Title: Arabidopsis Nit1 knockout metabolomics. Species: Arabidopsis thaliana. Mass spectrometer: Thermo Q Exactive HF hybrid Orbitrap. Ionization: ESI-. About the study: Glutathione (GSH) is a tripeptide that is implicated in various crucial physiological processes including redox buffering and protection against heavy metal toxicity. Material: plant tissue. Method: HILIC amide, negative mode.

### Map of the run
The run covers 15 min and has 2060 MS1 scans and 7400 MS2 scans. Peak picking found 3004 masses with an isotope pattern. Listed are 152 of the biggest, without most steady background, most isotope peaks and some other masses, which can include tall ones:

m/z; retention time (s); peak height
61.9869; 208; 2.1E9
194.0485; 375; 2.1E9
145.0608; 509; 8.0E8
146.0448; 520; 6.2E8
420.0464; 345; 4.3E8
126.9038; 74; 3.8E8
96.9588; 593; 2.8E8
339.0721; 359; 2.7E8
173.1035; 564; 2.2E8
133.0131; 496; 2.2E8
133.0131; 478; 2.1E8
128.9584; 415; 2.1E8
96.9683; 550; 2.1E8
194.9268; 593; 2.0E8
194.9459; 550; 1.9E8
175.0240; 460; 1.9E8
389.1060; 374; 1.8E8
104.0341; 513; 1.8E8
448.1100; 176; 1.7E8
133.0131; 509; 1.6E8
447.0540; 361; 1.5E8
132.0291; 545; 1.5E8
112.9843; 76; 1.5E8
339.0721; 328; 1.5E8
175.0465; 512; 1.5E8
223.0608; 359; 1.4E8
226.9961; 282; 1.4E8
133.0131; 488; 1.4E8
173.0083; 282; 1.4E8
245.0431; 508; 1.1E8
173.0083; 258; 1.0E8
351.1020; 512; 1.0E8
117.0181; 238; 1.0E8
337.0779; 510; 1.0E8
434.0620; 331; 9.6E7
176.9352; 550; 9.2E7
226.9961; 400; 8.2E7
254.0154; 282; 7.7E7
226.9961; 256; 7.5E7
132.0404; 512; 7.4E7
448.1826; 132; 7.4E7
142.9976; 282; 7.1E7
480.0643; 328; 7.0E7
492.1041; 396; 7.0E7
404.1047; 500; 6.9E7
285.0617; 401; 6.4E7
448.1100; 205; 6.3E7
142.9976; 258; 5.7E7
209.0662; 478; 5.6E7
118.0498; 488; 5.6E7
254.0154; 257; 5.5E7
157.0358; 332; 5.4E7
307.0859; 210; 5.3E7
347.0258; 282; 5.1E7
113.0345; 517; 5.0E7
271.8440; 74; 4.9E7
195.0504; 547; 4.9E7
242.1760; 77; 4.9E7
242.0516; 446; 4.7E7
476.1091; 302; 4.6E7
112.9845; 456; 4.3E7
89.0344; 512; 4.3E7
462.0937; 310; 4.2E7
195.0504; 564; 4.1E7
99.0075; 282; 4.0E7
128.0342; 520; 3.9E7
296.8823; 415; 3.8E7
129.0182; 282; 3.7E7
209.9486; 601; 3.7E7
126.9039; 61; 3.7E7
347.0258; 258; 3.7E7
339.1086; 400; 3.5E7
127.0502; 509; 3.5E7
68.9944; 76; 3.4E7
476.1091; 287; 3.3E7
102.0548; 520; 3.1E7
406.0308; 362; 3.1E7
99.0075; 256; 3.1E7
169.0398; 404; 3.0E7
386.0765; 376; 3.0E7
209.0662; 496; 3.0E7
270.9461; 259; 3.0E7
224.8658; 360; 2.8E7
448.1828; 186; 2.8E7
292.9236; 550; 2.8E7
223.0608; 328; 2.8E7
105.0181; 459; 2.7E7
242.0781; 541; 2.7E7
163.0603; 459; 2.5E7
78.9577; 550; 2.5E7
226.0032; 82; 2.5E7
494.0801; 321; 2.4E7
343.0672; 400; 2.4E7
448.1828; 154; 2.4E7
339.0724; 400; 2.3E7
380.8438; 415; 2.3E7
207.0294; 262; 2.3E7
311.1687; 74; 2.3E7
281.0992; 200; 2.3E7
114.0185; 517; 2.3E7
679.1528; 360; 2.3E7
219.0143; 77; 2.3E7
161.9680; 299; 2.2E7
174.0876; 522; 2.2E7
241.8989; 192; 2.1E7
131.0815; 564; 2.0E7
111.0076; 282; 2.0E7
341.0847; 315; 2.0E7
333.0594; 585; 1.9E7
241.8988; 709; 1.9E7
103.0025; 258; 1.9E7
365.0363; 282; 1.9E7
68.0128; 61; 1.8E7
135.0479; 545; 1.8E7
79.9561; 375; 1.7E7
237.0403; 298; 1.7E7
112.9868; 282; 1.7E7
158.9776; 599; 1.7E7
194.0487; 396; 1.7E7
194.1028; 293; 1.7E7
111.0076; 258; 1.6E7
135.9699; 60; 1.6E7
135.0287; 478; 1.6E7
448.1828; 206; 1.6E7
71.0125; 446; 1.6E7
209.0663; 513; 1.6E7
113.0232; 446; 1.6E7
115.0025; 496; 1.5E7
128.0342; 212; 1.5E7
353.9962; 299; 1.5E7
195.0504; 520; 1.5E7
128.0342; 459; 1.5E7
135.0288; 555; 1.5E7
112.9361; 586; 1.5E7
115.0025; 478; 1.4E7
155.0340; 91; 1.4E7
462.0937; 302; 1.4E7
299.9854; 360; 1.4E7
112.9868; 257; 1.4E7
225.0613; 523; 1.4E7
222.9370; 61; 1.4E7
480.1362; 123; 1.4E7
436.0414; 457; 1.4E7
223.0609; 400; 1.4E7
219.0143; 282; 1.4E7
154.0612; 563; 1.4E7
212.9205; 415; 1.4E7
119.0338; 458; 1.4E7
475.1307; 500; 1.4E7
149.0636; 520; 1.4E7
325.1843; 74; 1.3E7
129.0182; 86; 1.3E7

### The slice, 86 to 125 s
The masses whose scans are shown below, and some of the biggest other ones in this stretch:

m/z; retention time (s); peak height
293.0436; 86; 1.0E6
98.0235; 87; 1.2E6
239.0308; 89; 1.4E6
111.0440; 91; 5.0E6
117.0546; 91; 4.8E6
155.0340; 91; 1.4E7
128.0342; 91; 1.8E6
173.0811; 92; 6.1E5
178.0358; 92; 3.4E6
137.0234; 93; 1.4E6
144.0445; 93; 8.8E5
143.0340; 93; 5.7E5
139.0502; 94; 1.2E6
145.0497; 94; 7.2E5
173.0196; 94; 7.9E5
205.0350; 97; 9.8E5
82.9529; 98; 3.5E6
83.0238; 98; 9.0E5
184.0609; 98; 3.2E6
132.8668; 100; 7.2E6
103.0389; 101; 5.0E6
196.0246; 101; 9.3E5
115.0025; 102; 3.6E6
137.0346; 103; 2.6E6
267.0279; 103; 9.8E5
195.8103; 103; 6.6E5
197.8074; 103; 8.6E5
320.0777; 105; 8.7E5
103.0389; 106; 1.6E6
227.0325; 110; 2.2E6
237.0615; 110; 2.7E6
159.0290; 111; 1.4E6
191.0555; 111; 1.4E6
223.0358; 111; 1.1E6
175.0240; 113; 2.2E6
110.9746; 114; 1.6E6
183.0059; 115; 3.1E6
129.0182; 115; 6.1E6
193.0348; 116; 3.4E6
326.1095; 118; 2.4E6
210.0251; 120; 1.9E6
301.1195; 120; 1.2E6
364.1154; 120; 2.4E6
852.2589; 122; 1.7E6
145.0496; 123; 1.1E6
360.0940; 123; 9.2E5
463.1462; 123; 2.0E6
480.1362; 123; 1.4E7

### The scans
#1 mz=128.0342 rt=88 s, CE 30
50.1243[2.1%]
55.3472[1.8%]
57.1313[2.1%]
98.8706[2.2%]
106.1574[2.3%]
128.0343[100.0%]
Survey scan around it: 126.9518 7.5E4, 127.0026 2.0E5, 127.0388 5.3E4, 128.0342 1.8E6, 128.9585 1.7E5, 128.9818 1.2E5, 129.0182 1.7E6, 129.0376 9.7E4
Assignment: Ion formula C5H6NO3-; adduct and structure open. This scan alone may not settle the call.

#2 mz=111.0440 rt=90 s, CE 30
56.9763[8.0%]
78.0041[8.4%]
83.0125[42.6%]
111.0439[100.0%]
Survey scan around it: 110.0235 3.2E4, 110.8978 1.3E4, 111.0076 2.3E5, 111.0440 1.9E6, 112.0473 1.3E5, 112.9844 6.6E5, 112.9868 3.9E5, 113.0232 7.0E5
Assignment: Ion formula probably C6H7O2-.
Assigned peaks:
- 111.0439 precursor
- 83.0125 C4H3O2- (C2H4 lost)

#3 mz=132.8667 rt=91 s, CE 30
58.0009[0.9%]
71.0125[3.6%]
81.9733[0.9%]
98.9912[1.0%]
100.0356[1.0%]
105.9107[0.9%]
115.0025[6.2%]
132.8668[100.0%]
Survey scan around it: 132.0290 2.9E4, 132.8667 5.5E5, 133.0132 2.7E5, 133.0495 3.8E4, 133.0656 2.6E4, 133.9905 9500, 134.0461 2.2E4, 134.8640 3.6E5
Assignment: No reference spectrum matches. Formula: undetermined.

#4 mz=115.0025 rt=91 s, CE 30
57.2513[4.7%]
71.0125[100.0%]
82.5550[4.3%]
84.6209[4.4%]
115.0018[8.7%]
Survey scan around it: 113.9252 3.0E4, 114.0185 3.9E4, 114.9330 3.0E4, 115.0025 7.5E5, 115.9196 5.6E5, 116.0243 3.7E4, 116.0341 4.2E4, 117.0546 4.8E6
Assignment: [M-H]- of C4H4O4; best candidate, uncertain: Fumaric acid, O=C(O)C=CC(=O)O. This scan alone may not settle the call.
Ranked candidates for C4H4O4 [M-H]-:
- Fumaric acid, O=C(O)C=CC(=O)O: 62%
- not listed: 38%
Assigned peaks:
- 115.0018 precursor
- 71.0125 C3H3O2- (CO2 lost)

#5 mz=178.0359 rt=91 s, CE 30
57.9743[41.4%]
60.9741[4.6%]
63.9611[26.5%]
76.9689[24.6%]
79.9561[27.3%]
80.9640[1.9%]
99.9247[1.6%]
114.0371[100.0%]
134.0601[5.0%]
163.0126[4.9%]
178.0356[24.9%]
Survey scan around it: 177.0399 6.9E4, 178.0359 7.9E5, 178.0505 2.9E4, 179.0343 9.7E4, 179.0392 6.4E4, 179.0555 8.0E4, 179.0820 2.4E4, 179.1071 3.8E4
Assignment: Likely inorganic or metal-containing ion.

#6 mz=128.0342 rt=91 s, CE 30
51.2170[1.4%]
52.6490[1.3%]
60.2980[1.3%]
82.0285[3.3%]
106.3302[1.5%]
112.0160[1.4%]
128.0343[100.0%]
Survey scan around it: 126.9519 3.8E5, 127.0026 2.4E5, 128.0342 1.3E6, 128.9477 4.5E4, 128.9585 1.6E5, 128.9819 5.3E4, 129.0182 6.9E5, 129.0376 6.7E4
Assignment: Ion formula C5H6NO3-; adduct and structure open. This scan alone may not settle the call.

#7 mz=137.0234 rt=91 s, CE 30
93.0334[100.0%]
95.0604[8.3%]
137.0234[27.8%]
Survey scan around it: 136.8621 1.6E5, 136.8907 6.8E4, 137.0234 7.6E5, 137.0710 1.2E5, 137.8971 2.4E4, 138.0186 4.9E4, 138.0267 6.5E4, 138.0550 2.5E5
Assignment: Ion C7H5O3-, likely [M-H]- of C7H6O3; structure open. This scan alone may not settle the call.
Ranked candidates for C7H6O3 [M-H]-:
- Salicylic acid, O=C(O)c1ccccc1O: 23%
- 4-Hydroxybenzoic acid, O=C(O)c1ccc(O)cc1: 12%
- O=C(O)C1=CC(=CO)C=C1: 7%
- 3-hydroxybenzoic acid, O=C(O)c1cccc(O)c1: 7%
- not listed: 51%
Assigned peaks:
- 137.0234 precursor
- 93.0334 C6H5O- (CO2 lost)

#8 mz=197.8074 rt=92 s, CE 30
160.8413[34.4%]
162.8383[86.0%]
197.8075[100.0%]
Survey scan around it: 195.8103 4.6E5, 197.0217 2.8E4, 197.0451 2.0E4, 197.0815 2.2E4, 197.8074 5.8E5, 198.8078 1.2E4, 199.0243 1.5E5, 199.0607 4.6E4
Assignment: Likely inorganic or metal-containing ion. This scan alone may not settle the call.

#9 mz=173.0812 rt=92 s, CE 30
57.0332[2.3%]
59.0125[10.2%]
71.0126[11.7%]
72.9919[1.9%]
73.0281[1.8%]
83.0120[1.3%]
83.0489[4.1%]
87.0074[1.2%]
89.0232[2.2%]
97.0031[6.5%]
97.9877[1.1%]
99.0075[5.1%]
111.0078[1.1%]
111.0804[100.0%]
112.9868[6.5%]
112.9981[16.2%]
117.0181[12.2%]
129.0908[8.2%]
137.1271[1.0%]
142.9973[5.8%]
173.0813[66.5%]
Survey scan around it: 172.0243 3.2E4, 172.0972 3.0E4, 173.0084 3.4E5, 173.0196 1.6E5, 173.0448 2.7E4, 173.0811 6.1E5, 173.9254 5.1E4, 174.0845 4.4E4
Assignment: Ion C8H13O4-, likely [M-H]- of C8H14O4; structure open.
Ranked candidates for C8H14O4 [M-H]-:
- Suberic acid, O=C(O)CCCCCCC(=O)O: 22%
- 2,4-dimethyladipic acid, CC(CC(=O)O)CC(C)C(=O)O: 7%
- not listed: 71%
Assigned peaks:
- 173.0813 precursor
- 129.0908 C7H13O2- (CO2 lost)
- 117.0181 C4H5O4- (C4H8 lost)
- 111.0804 C7H11O- (CH2O3 lost)
- 99.0075 C4H3O3- (C4H10O lost)
- 83.0489 C5H7O- (C3H6O3 lost)
- 71.0126 C3H3O2- (C5H10O2 lost)
- 59.0125 C2H3O2- (C6H10O2 lost)

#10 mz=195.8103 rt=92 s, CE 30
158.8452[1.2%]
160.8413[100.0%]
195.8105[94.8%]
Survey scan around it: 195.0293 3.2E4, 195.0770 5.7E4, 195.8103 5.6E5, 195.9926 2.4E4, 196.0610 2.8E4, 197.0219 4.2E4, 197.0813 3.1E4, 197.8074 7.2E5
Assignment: Likely inorganic or metal-containing ion.

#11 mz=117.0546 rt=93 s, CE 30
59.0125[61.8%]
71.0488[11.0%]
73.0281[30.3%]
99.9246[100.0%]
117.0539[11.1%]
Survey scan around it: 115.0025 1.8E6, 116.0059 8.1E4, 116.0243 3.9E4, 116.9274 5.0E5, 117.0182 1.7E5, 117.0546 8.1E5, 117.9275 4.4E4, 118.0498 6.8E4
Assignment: Ion formula C5H9O3-; adduct and structure open. The spectrum may be mixed.
Assigned peaks:
- 117.0539 precursor
- 73.0281 C3H5O2- (C2H4O lost)
- 71.0488 C4H7O- (CH2O2 lost)
- 59.0125 C2H3O2- (C3H6O lost)

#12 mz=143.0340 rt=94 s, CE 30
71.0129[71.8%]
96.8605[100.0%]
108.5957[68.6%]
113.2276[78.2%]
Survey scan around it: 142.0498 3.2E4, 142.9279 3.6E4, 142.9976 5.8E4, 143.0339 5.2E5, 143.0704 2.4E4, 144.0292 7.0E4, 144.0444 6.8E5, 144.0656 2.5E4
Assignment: Ion formula probably C6H7O4-. This ion alone may not settle the call. Some main peaks are unassigned, so the spectrum may be mixed.

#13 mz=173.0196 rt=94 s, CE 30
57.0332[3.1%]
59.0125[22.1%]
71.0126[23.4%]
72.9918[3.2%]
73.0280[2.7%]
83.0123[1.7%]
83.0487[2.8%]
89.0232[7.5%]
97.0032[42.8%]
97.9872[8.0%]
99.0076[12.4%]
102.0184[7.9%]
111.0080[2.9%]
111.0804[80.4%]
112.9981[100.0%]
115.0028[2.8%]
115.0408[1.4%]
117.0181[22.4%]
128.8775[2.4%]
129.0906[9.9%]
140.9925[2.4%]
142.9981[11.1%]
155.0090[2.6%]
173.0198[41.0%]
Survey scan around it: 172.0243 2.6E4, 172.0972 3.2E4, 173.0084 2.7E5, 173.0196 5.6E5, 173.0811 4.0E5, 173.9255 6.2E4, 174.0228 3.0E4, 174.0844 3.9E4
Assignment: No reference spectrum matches. Formula: undetermined. Precursor loses C2H4O2 to 112.9981. Low-mass fragments fit 102.0184 C3H4NO3-, 89.0232 C3H5O3-, 71.0126 C3H3O2-, 59.0125 C2H3O2-. The spectrum may be mixed.

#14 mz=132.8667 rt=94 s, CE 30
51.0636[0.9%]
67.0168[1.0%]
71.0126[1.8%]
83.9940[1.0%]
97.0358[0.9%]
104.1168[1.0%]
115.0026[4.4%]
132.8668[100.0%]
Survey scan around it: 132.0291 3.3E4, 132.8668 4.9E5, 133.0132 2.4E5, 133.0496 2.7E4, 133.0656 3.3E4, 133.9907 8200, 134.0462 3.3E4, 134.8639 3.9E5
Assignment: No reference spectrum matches. Formula: undetermined.

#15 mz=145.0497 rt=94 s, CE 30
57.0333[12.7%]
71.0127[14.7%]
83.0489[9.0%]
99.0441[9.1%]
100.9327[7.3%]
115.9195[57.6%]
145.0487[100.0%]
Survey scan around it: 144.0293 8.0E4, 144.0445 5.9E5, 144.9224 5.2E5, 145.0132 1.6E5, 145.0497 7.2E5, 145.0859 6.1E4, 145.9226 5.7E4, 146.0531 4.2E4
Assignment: Ion formula probably C6H9O4-. This scan alone may not settle the call. The spectrum may be mixed.

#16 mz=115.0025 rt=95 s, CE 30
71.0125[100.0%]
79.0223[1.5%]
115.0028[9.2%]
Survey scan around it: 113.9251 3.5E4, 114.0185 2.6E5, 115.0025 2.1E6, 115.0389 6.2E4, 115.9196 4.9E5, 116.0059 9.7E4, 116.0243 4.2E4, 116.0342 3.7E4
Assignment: Ion C4H3O4-, likely [M-H]- of C4H4O4; structure open. This scan alone may not settle the call.
Assigned peaks:
- 115.0028 precursor
- 71.0125 C3H3O2- (CO2 lost)

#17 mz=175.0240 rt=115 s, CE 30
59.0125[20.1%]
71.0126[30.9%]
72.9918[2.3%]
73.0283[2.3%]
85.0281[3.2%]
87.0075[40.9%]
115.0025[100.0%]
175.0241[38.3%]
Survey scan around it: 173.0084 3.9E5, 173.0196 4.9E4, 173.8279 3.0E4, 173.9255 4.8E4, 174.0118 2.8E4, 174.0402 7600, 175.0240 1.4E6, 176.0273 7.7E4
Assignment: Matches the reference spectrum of Ascorbic acid. Formula C6H8O6, ion [M-H]-, structure O=C1OC(C(O)CO)C(O)=C1O. The spectrum does not separate it from OCC(O)c1oc(O)c(O)c1O. (Organoheterocyclic compounds > Dihydrofurans).
Assigned peaks:
- 175.0241 precursor
- 115.0025 C4H3O4- (C2H4O2 lost)
- 87.0075 C3H3O3- (C3H4O3 lost)
- 85.0281 C4H5O2- (C2H2O4 lost)
- 73.0283 C3H5O2- (C3H2O4 lost)
- 72.9918 C2HO3- (C4H6O3 lost)
- 71.0126 C3H3O2- (C3H4O4 lost)
- 59.0125 C2H3O2- (C4H4O4 lost)

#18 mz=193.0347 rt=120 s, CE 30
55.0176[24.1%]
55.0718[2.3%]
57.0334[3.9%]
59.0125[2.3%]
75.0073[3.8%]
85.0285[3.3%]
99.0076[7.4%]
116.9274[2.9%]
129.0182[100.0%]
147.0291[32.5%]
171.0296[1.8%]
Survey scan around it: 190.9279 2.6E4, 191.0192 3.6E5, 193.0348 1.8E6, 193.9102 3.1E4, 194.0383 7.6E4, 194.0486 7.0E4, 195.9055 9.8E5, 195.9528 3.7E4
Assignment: Ion formula C6H9O7-; adduct and structure open.
Assigned peaks:
- 147.0291 C5H7O5- (CH2O2 lost)
- 129.0182 C5H5O4- (CH2O2 + H2O lost)
- 99.0076 C4H3O3- (C2H6O4 lost)
- 55.0176 C3H3O- (C3H6O6 lost)

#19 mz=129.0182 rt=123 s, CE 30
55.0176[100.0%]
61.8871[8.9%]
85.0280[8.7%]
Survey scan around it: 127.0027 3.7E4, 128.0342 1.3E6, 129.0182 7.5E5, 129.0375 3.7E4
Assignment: Ion formula C5H5O4-; adduct and structure open. May be an in-source fragment.
Assigned peaks:
- 85.0280 C4H5O2- (CO2 lost)
- 55.0176 C3H3O- (C2H2O3 lost)

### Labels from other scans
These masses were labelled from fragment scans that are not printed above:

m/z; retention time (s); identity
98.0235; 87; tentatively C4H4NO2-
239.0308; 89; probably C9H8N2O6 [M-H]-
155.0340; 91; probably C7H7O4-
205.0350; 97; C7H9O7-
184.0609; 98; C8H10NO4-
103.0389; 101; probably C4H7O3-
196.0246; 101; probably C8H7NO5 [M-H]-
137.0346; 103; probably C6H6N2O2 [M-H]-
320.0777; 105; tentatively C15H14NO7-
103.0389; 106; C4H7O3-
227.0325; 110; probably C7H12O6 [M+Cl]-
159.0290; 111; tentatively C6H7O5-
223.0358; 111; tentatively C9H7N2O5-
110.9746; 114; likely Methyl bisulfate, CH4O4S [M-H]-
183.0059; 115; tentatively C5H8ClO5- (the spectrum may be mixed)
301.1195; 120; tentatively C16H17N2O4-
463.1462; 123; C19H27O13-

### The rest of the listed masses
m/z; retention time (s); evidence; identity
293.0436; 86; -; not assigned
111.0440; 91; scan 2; tentatively C6H7O2-
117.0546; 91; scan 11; C5H9O3- (the spectrum may be mixed)
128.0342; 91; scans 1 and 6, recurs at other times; probably C5H6NO3- (perhaps background, or a peak's tail)
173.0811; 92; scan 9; probably C8H14O4 [M-H]-
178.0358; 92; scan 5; probably an inorganic or metal-containing ion
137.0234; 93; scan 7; probably C7H6O3 [M-H]-
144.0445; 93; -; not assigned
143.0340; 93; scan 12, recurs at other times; tentatively C6H7O4- (the spectrum may be mixed) (perhaps background, or a peak's tail)
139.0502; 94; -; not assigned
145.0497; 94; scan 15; tentatively C6H9O4- (the spectrum may be mixed)
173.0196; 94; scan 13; not assigned
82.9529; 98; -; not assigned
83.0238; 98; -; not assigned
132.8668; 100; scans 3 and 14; not assigned
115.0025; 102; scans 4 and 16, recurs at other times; tentatively Fumaric acid, C4H4O4 [M-H]- (perhaps background, or a peak's tail)
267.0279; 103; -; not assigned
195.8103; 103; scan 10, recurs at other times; probably an inorganic or metal-containing ion (perhaps background, or a peak's tail)
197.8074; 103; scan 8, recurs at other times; probably an inorganic or metal-containing ion (perhaps background, or a peak's tail)
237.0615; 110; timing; probably [M+HCOO]- of the molecule that gives 227.0325 (C7H12O6)
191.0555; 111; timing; probably [M-H]- of the molecule that gives 227.0325 (C7H12O6)
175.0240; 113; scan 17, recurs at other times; putatively Ascorbic acid or an isomer, C6H8O6 [M-H]- (perhaps background, or a peak's tail)
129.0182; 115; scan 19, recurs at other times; probably C5H5O4- (perhaps background, or a peak's tail)
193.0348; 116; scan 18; C6H9O7-
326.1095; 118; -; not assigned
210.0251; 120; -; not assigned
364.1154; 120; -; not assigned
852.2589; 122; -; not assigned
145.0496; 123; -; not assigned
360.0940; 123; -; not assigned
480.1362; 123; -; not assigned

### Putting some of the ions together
- At 110 s, 3 masses probably come from one molecule, C7H12O6: 227.0325 [M+Cl]-, 191.0555 [M-H]- and 237.0615 [M+HCOO]-.